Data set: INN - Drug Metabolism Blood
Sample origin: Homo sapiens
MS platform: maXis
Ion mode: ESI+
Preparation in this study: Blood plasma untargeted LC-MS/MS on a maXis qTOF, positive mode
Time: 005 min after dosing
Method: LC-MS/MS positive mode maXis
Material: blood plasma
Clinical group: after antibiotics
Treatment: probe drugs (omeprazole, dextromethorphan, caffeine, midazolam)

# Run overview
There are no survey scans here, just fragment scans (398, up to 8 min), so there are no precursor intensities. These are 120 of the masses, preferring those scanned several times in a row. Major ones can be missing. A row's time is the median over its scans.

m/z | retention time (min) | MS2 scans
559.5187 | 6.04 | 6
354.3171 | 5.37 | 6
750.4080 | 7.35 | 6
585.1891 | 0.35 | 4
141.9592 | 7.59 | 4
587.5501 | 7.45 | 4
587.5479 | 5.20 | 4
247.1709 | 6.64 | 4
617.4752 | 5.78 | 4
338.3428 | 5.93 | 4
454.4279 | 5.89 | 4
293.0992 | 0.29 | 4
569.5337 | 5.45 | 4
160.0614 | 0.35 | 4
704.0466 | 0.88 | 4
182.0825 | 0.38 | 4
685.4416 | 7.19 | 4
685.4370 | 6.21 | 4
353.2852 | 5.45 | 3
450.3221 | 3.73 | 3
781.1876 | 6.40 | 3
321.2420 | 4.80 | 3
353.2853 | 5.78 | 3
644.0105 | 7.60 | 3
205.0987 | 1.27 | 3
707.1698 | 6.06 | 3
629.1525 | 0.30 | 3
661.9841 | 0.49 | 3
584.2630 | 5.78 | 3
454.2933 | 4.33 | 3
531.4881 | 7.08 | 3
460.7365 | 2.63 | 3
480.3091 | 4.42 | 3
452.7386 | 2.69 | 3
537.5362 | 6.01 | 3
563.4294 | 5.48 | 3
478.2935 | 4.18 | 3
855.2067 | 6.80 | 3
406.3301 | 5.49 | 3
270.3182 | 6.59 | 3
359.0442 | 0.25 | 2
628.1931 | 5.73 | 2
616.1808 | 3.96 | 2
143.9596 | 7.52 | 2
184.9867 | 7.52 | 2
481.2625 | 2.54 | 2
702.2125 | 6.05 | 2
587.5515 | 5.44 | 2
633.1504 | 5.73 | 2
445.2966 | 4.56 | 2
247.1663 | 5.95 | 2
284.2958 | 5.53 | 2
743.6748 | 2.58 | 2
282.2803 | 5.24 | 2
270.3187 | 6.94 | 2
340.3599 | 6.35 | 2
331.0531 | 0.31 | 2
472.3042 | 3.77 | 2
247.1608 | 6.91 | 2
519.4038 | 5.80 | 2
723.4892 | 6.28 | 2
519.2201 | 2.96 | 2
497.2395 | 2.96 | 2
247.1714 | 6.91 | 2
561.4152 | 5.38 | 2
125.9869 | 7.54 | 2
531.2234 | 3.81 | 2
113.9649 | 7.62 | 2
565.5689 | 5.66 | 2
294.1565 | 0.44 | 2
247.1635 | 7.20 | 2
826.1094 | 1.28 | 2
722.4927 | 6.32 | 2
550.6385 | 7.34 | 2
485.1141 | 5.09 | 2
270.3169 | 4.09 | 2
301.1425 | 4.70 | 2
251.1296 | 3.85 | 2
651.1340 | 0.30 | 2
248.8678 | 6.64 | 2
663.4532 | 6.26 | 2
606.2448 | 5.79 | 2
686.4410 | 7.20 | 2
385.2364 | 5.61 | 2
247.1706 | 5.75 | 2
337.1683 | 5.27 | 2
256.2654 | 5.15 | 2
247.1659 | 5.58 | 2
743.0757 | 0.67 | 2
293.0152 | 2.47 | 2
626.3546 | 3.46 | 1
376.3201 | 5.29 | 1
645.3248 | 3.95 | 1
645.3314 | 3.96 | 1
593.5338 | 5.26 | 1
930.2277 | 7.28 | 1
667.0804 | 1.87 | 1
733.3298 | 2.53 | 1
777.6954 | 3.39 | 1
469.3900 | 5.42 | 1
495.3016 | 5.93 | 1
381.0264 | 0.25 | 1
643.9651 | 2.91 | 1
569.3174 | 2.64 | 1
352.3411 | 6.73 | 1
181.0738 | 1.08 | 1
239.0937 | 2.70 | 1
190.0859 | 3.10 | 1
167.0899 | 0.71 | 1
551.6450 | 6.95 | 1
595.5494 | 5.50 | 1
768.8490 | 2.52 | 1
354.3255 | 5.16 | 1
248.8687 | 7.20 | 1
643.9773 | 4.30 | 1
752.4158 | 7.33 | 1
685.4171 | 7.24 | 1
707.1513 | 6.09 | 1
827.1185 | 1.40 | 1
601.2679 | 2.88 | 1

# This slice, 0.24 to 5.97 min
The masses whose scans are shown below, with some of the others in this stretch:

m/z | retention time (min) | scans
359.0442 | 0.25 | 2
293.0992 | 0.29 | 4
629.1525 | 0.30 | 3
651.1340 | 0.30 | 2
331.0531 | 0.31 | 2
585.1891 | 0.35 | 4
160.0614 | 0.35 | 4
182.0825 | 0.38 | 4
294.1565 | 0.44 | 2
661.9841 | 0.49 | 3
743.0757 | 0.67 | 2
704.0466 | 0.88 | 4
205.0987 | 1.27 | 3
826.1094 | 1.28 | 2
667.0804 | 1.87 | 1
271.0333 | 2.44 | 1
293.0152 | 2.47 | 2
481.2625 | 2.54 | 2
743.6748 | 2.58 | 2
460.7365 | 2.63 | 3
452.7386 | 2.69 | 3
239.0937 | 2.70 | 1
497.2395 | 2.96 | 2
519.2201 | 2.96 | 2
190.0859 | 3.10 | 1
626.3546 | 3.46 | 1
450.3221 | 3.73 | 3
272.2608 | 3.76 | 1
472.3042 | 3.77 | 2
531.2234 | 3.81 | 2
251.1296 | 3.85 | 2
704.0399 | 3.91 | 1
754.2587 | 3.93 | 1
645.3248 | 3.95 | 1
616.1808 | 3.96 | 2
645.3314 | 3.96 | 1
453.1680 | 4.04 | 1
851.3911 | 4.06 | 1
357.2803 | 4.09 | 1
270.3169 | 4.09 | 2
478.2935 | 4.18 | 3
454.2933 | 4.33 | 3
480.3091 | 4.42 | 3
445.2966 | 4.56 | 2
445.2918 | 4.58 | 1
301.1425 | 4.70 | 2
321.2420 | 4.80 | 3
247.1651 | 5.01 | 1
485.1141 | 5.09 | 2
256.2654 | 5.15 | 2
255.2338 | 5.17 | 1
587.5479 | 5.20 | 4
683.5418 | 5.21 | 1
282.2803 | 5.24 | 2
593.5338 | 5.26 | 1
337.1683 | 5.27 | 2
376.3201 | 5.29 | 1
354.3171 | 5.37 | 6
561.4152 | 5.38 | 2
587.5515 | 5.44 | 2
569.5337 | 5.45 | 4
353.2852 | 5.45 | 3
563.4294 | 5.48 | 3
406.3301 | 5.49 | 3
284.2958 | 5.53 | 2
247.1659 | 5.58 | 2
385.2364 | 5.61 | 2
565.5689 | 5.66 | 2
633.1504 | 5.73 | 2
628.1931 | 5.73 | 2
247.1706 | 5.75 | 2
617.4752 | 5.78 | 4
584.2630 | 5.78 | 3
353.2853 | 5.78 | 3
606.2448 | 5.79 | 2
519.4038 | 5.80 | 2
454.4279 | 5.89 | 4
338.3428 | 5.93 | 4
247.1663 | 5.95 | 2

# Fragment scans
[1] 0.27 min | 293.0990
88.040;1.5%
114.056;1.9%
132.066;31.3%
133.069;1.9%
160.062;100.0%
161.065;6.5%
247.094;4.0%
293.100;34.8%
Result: Neutral formula C10H16N2O8 ([M+H]+); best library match EDTA, SMILES C(C(=O)O)N(CCN(CC(=O)O)CC(=O)O)CC(=O)O.
Peaks: 293.100 precursor | 247.094 C9H15N2O6+ | 160.062 C6H10NO4+ (piece *CCN(CC(=O)O)CC(=O)O) | 132.066 C5H10NO3+ | 114.056 C5H8NO2+ | 88.040 C3H6NO2+

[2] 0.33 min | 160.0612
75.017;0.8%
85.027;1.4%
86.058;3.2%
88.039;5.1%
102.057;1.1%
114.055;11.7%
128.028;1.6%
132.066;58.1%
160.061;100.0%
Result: Ion formula C6H10NO4+; adduct and structure open. May be an in-source fragment. Confidence 0.96.
Peaks: 160.061 precursor | 132.066 C5H10NO3+ | 114.055 C5H8NO2+ | 88.039 C3H6NO2+ | 86.058 C4H8NO+

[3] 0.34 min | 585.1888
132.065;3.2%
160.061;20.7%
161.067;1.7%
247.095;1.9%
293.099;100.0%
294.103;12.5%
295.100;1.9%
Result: Comes out with scan 1, and the two masses fit one molecule, C10H16N2O8, as [M+H]+ there and [2M+H]+ here. So this ion is probably C20H33N4O16+.
Peaks: 160.061 C6H10NO4+

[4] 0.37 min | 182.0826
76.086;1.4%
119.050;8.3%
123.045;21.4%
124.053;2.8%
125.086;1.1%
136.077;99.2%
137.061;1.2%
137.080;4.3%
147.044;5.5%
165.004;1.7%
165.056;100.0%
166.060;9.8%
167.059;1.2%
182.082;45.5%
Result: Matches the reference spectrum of Tyrosine. Formula C9H11NO3, ion [M+H]+, structure c1cc(O)ccc1CC(N)C(=O)O.
Peaks: 182.082 precursor | 165.056 C9H9O3+ | 147.044 C9H7O2+ | 136.077 C8H10NO+ | 123.045 C7H7O2+ | 119.050 C8H7O+

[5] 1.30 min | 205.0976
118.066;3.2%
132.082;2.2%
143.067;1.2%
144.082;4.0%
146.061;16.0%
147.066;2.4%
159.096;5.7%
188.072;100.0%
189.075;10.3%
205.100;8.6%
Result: [M+H]+, C11H12N2O2, OC(=O)C(N)Cc1c[nH]c2ccccc12, Tryptophan [level 2] The isomer O=C(O)CNCc1c[nH]c2ccccc12 fits about as well.
Peaks: 188.072 C11H10NO2+ | 146.061 C9H8NO+ | 144.082 C10H10N+ | 132.082 C9H10N+ | 118.066 C8H8N+

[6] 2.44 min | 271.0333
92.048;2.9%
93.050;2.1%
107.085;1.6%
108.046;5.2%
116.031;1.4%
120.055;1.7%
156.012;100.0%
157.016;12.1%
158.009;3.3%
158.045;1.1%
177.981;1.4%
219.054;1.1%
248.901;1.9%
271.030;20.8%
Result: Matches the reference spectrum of sulfamethizole. Formula C9H10N4O2S2, ion [M+H]+, structure Cc1nnc(NS(=O)(=O)c2ccc(N)cc2)s1.
Peaks: 271.030 precursor | 158.009 C6H8NS2+ | 156.012 C6H6NO2S+ (piece *S(=O)(=O)c1ccc(N)cc1) | 108.046 C6H6NO+ | 92.048 C6H6N+ (piece *c1ccc(N)cc1)

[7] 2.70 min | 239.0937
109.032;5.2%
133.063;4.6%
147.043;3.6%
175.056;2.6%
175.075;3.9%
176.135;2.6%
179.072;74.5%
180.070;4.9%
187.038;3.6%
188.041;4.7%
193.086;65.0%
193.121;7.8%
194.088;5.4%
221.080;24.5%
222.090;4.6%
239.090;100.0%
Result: Ion C12H15O5+, likely [M+H]+ of C12H14O5; structure open. Confidence 0.95.
Ranked candidates for C12H14O5 [M+H]+: 3-carboxy-4-methyl-5-propylene-2-furanpropanoic acid, CC=Cc1oc(CCC(=O)O)c(C(=O)O)c1C (0.21) | 3,4-dimethyl-5-carboxyethyl-2-furanacrylic acid, Cc1c(C=CC(=O)O)oc(CCC(=O)O)c1C (0.04) | not listed (0.75)
Peaks: 239.090 precursor | 221.080 C12H13O4+ | 193.086 C11H13O3+ | 187.038 C11H7O3+ | 179.072 C10H11O3+ | 175.075 C11H11O2+ | 147.043 C9H7O2+ | 133.063 C9H9O+

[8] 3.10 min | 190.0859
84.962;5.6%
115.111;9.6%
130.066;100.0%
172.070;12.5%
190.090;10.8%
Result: Ion C11H12NO2+, likely [M+H]+ of C11H11NO2; structure open. Confidence 0.98.
Ranked candidates for C11H11NO2 [M+H]+: Indole-3-propionic acid, O=C(O)CCc1c[nH]c2ccccc12 (0.34) | not listed (0.66)
Peaks: 130.066 C9H8N+

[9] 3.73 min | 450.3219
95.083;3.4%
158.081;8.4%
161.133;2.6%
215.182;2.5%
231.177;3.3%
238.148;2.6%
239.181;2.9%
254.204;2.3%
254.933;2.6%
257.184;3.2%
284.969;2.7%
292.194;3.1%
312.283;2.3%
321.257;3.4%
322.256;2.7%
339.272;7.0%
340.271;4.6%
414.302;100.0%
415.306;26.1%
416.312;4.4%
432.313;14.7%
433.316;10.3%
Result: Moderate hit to Glycoursodeoxycholic acid, C(CC(C)C1CCC2C3C(O)CC4CC(O)CCC4(C)C3CCC12C)C(=O)NCC(=O)O; C26H43NO5 as [M+H]+. The formula is firmer than the structure. Alternative with the same formula: Glycohyodeoxycholic acid (CC(CCC(=O)NCC(=O)O)C1CCC2C3CC(O)C4CC(O)CCC4(C)C3CCC12C).
Peaks: 432.313 C26H42NO4+ | 414.302 C26H40NO3+ | 339.272 C24H35O+ | 321.257 C24H33+ | 158.081 C7H12NO3+

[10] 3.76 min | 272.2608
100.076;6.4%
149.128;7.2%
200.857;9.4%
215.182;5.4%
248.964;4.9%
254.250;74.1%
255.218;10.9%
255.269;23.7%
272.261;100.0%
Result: Tentative composition C16H34NO2+. Confidence 0.68.
Peaks: 272.261 precursor | 254.250 C16H32NO+ | 100.076 C5H10NO+

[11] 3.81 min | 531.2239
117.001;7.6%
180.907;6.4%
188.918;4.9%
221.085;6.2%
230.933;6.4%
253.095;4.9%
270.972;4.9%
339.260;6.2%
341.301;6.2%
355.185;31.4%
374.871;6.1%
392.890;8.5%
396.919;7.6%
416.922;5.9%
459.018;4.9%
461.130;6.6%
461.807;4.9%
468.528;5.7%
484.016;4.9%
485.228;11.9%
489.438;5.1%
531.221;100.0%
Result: Ion formula C26H36NaO10+; adduct and structure open. A better scan would help confirm this.

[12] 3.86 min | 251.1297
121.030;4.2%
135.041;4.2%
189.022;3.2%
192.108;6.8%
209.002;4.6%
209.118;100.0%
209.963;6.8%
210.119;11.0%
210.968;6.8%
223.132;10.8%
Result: Ion C14H19O4+, likely [M+H]+ of C14H18O4; structure open. A better scan would help confirm this. Confidence 0.90.
Peaks: 223.132 C13H19O3+ | 209.118 C12H17O3+ | 121.030 C7H5O2+

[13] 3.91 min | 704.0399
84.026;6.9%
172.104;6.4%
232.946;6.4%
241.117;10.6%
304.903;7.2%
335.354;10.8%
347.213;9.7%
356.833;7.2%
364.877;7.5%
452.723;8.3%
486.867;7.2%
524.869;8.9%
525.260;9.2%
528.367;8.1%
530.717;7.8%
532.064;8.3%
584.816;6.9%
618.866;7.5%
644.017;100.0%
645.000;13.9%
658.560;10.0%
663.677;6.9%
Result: Formula only (level 4): ion C25H29BrFKNO14+; adduct uncertain.
Peaks: 645.000 C23H24BrFKO13+ | 644.017 C23H25BrFKNO12+ | 524.869 C13H8BrFKO14+ | 486.867 C14H6BrFKO11+ | 241.117 C11H22KO3+ | 84.026 C4H3FN+

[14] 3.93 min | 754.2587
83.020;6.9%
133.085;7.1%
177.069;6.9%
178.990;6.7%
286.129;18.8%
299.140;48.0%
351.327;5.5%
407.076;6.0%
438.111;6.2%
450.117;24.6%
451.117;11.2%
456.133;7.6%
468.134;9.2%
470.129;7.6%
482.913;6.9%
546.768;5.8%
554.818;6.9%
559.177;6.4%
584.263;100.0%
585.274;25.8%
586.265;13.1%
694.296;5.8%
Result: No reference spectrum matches. Candidate ion formulas, none certain: C34H44NO18+ 0.29; C27H48NO23+ 0.24.

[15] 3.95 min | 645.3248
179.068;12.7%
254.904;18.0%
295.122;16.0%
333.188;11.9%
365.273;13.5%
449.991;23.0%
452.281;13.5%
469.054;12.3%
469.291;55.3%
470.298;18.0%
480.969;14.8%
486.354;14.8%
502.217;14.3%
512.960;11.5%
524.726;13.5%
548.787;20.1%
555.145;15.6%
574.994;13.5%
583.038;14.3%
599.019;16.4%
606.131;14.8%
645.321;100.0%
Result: Tentative composition C33H50NaO11+.

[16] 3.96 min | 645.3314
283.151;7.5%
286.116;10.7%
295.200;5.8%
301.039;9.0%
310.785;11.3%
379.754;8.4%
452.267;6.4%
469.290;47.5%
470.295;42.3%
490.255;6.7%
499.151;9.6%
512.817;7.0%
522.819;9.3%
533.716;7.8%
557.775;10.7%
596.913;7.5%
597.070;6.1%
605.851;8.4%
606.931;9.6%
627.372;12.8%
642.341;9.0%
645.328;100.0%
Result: Tentative composition C33H50NaO11+. A better scan would help confirm this.

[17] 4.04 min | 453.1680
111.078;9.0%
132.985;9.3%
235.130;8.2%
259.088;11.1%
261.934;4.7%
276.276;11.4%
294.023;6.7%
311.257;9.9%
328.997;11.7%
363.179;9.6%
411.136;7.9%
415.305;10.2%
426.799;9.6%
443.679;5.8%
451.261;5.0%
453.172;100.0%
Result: Tentative composition C24H30KO6+. Another ion of the same compound would help confirm this.

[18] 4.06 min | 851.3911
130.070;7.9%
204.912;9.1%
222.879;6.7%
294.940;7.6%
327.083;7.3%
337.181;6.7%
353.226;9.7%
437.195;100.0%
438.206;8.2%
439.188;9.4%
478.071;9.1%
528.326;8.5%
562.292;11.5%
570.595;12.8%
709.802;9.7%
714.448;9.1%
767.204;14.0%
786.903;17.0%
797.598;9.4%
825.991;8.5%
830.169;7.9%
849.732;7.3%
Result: Tentative composition C48H60NaO12+. A better scan would help confirm this. Confidence 0.76.

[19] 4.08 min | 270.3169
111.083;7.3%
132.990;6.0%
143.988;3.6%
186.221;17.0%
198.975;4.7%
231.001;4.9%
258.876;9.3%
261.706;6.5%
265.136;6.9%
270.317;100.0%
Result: Tentative composition C18H40N+.

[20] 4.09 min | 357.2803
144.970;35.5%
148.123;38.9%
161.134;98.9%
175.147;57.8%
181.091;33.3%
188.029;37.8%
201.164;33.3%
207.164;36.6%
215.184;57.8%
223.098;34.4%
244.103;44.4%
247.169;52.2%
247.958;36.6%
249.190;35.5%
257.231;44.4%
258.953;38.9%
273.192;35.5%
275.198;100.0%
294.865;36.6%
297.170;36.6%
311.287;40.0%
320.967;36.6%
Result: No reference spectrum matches. Candidate ion formulas, none certain: C24H37O2+ 0.10.

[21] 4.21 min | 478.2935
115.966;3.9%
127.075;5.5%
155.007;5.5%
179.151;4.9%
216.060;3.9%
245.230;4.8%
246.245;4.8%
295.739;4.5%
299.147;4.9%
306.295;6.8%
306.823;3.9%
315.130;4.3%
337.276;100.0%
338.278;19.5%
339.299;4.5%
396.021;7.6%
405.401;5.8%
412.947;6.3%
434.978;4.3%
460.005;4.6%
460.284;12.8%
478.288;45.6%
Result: Fragments are those of a lysophosphatidylethanolamine. Mass fits LPE 18:2, C23H44NO7P, as [M+H]+.
Peaks: 478.288 precursor | 460.284 C23H43NO6P+ | 337.276 C21H37O3+ | 246.245 C14H32NO2+ | 127.075 C7H11O2+

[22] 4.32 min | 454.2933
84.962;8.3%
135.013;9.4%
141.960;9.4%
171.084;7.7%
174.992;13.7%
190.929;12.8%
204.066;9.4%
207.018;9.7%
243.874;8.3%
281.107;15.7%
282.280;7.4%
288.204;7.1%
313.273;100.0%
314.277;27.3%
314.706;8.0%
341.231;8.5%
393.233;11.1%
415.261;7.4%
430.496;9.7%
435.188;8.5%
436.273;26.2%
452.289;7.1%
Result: Fragments are those of a lysophosphatidylethanolamine. Mass fits LPE 16:0, C21H44NO7P, as [M+H]+.
Peaks: 313.273 C19H37O3+ | 282.280 C18H36NO+

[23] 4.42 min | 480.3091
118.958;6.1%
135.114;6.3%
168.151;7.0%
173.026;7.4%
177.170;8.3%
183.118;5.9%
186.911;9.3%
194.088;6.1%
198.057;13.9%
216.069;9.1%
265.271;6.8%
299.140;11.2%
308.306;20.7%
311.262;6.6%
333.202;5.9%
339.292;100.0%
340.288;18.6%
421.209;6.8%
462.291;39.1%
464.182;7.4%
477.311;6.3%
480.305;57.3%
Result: LPE 18:1, C23H46NO7P, [M+H]+; lysophosphatidylethanolamine by its class-specific fragments.
Peaks: 480.305 precursor | 339.292 C21H39O3+ | 183.118 C14H15+

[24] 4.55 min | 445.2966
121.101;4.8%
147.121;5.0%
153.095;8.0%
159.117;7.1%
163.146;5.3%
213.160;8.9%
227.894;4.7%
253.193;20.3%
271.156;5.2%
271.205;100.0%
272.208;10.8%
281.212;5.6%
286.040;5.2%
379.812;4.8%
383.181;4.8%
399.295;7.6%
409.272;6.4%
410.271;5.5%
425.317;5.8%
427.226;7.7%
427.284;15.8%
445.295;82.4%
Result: Tentative composition C27H41O5+. Confidence 0.88. Class: Steroids and steroid derivatives.
Ranked candidates for C27H40O5 [M+H]+: CC12CCC3C(CC=C4CC(OC(=O)CCCCCCC(=O)O)CCC43C)C1CCC2=O (0.19) | not listed (0.81)
Peaks: 445.295 precursor | 427.284 C27H39O4+ | 409.272 C27H37O3+ | 281.212 C17H29O3+ | 271.205 C19H27O+ | 271.156 C14H23O5+ | 253.193 C19H25+ | 159.117 C12H15+ | 121.101 C9H13+

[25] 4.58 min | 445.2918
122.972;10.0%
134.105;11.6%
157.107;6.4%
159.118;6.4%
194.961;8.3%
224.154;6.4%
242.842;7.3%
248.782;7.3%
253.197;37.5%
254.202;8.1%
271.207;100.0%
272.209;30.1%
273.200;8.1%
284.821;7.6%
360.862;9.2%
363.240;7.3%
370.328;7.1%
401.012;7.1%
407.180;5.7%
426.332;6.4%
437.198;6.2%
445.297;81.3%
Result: Ion C27H41O5+, likely [M+H]+ of C27H40O5; structure open. A better scan would help confirm this. Confidence 0.91.
Peaks: 445.297 precursor | 271.207 C19H27O+ | 253.197 C19H25+ | 159.118 C12H15+

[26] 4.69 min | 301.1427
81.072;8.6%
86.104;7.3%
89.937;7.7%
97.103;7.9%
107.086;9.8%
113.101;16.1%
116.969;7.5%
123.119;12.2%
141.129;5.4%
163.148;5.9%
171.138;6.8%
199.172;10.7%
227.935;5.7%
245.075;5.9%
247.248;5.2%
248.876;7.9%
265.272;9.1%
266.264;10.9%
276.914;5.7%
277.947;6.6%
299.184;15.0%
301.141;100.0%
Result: Tentative composition C16H22NaO4+. A better scan would help confirm this.

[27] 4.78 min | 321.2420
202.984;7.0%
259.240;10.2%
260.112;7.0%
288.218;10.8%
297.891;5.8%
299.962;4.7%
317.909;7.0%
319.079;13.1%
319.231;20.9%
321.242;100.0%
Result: Ion formula C20H33O3+; adduct and structure open. A better scan would help confirm this.

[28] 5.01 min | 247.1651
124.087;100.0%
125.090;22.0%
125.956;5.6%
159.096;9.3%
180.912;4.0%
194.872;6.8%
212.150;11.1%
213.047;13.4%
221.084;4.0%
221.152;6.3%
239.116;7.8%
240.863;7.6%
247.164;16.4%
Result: Tentative composition C12H19N6+. A better scan would help confirm this. Confidence 0.82.
Peaks: 247.164 precursor | 221.152 C10H17N6+ | 124.087 C6H10N3+

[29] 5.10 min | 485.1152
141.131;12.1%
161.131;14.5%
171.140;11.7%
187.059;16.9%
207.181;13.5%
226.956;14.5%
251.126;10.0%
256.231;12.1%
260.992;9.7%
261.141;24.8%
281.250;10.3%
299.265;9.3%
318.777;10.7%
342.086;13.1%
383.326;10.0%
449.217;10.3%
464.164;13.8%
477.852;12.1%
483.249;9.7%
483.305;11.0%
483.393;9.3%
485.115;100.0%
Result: Tentative composition C23H21F3N2NaO3S+. Another ion of the same compound would help confirm this.

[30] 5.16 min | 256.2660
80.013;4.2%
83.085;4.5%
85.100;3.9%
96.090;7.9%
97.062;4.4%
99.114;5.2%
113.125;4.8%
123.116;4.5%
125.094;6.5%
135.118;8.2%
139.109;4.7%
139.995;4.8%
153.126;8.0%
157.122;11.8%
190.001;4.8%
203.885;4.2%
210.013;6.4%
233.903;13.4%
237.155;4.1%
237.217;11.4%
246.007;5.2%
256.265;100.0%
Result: Tentative composition C16H34NO+. A better scan would help confirm this.

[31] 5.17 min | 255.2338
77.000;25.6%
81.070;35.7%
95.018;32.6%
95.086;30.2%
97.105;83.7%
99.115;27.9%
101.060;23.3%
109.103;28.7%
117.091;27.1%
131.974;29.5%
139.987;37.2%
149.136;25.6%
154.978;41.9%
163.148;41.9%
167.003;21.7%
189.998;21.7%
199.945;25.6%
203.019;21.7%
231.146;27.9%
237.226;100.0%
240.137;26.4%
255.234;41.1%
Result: Ion formula C16H31O2+; adduct and structure open. A better scan would help confirm this. Much of the strong signal is not assigned to this ion.

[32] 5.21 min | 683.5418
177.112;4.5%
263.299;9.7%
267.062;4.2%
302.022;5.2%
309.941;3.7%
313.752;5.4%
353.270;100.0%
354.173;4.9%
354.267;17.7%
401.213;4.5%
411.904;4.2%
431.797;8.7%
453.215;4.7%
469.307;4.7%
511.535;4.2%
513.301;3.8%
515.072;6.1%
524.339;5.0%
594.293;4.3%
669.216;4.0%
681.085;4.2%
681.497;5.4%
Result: Tentative composition C38H76NaO8+. A better scan would help confirm this. Confidence 0.90.
Peaks: 401.213 C18H34NaO8+

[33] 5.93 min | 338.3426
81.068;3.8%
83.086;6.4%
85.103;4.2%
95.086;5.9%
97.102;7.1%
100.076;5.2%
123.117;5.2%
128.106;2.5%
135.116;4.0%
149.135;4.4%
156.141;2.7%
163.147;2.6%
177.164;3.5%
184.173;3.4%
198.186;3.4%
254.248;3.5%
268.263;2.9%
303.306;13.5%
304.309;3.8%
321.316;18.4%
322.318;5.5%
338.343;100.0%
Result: Ion C22H44NO+, likely [M+H]+ of C22H43NO; structure open. Confidence 0.96. Class: Fatty Acyls.
Peaks: 338.343 precursor | 321.316 C22H41O+ | 303.306 C22H39+ | 268.263 C17H34NO+ | 254.248 C16H32NO+ | 198.186 C12H24NO+ | 177.164 C13H21+ | 163.147 C12H19+ | 135.116 C10H15+ | 128.106 C7H14NO+ | 123.117 C9H15+ | 100.076 C5H10NO+ | 97.102 C7H13+ | 95.086 C7H11+ | 83.086 C6H11+ | 81.068 C6H9+

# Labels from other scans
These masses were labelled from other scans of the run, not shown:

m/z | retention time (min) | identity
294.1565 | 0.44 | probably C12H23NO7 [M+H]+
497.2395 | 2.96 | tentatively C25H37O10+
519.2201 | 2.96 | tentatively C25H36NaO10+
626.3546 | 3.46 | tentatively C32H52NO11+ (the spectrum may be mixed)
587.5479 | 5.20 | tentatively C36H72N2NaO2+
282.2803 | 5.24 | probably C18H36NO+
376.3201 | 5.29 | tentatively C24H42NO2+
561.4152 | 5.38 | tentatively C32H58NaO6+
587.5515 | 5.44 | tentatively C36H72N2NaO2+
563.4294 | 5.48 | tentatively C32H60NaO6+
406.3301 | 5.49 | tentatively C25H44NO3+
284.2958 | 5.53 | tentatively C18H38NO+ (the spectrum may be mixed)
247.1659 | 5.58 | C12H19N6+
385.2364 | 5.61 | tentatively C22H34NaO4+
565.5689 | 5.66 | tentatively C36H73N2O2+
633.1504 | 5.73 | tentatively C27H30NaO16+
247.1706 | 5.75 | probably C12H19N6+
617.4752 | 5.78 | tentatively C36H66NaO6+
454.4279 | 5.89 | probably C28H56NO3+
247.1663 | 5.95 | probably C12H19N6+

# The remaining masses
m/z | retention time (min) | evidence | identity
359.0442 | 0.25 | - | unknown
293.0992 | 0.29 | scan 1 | putatively EDTA, C10H16N2O8 [M+H]+, usually a lab contaminant
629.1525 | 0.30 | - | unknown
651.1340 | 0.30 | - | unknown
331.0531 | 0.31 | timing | probably [M+K]+ of the molecule that gives 293.0992 (putatively EDTA), usually a lab contaminant
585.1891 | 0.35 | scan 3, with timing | probably [2M+H]+ of the molecule that gives 293.0992 (putatively EDTA), usually a lab contaminant
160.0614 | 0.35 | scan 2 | C6H10NO4+
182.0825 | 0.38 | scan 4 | putatively Tyrosine, C9H11NO3 [M+H]+
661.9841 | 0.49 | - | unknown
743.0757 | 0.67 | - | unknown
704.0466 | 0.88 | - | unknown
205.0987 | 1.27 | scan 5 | putatively Tryptophan or an isomer, C11H12N2O2 [M+H]+
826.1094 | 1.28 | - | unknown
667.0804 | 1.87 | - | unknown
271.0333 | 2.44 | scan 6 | putatively sulfamethizole, C9H10N4O2S2 [M+H]+, often an added standard
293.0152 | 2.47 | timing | probably [M+Na]+ of the molecule that gives 271.0333 (putatively sulfamethizole), often an added standard
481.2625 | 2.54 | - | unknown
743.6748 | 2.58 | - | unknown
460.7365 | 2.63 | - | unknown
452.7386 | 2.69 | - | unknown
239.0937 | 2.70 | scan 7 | probably C12H14O5 [M+H]+
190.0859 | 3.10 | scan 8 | probably C11H11NO2 [M+H]+
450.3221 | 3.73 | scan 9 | tentatively Glycoursodeoxycholic acid or an isomer, C26H43NO5 [M+H]+
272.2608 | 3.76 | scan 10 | tentatively C16H34NO2+
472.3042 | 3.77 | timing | probably [M+Na]+ of the molecule that gives 450.3221 (tentatively Glycoursodeoxycholic acid or an isomer)
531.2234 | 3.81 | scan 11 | probably C26H36NaO10+
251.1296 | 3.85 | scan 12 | probably C14H18O4 [M+H]+
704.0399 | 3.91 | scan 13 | C25H29BrFKNO14+
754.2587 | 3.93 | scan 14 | unknown
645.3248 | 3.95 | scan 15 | tentatively C33H50NaO11+
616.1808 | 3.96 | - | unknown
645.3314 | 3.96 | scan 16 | tentatively C33H50NaO11+
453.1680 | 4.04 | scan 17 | tentatively C24H30KO6+
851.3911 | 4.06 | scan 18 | tentatively C48H60NaO12+
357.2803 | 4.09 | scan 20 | unknown
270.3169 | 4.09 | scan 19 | tentatively C18H40N+
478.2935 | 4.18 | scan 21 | LPE 18:2, C23H44NO7P [M+H]+
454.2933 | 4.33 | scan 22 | LPE 16:0, C21H44NO7P [M+H]+
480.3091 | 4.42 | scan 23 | LPE 18:1, C23H46NO7P [M+H]+
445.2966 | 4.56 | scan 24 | tentatively C27H41O5+
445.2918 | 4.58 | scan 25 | probably C27H40O5 [M+H]+
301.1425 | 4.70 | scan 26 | tentatively C16H22NaO4+
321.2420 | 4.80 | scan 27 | probably C20H33O3+
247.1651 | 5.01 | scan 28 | tentatively C12H19N6+
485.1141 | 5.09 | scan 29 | tentatively C23H21F3N2NaO3S+
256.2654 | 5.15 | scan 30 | tentatively C16H34NO+
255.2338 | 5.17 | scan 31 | probably C16H31O2+ (the spectrum may be mixed)
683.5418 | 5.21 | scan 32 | tentatively C38H76NaO8+
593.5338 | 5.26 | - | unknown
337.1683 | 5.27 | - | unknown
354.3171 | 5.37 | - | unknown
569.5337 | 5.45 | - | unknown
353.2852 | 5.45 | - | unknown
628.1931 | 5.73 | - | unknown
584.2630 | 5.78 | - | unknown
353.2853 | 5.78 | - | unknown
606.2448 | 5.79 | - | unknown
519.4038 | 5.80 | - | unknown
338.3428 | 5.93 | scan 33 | probably C22H43NO [M+H]+

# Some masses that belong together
- At 0.29 min, 3 masses probably come from one molecule, putatively EDTA (C10H16N2O8), usually a lab contaminant: 293.0992 [M+H]+, 331.0531 [M+K]+ and 585.1891 [2M+H]+.
- At 2.44 min, 2 masses probably come from one molecule, putatively sulfamethizole (C9H10N4O2S2), often an added standard: 271.0333 [M+H]+ and 293.0152 [M+Na]+.
- At 3.73 min, 2 masses probably come from one molecule, tentatively Glycoursodeoxycholic acid or an isomer (C26H43NO5): 450.3221 [M+H]+ and 472.3042 [M+Na]+.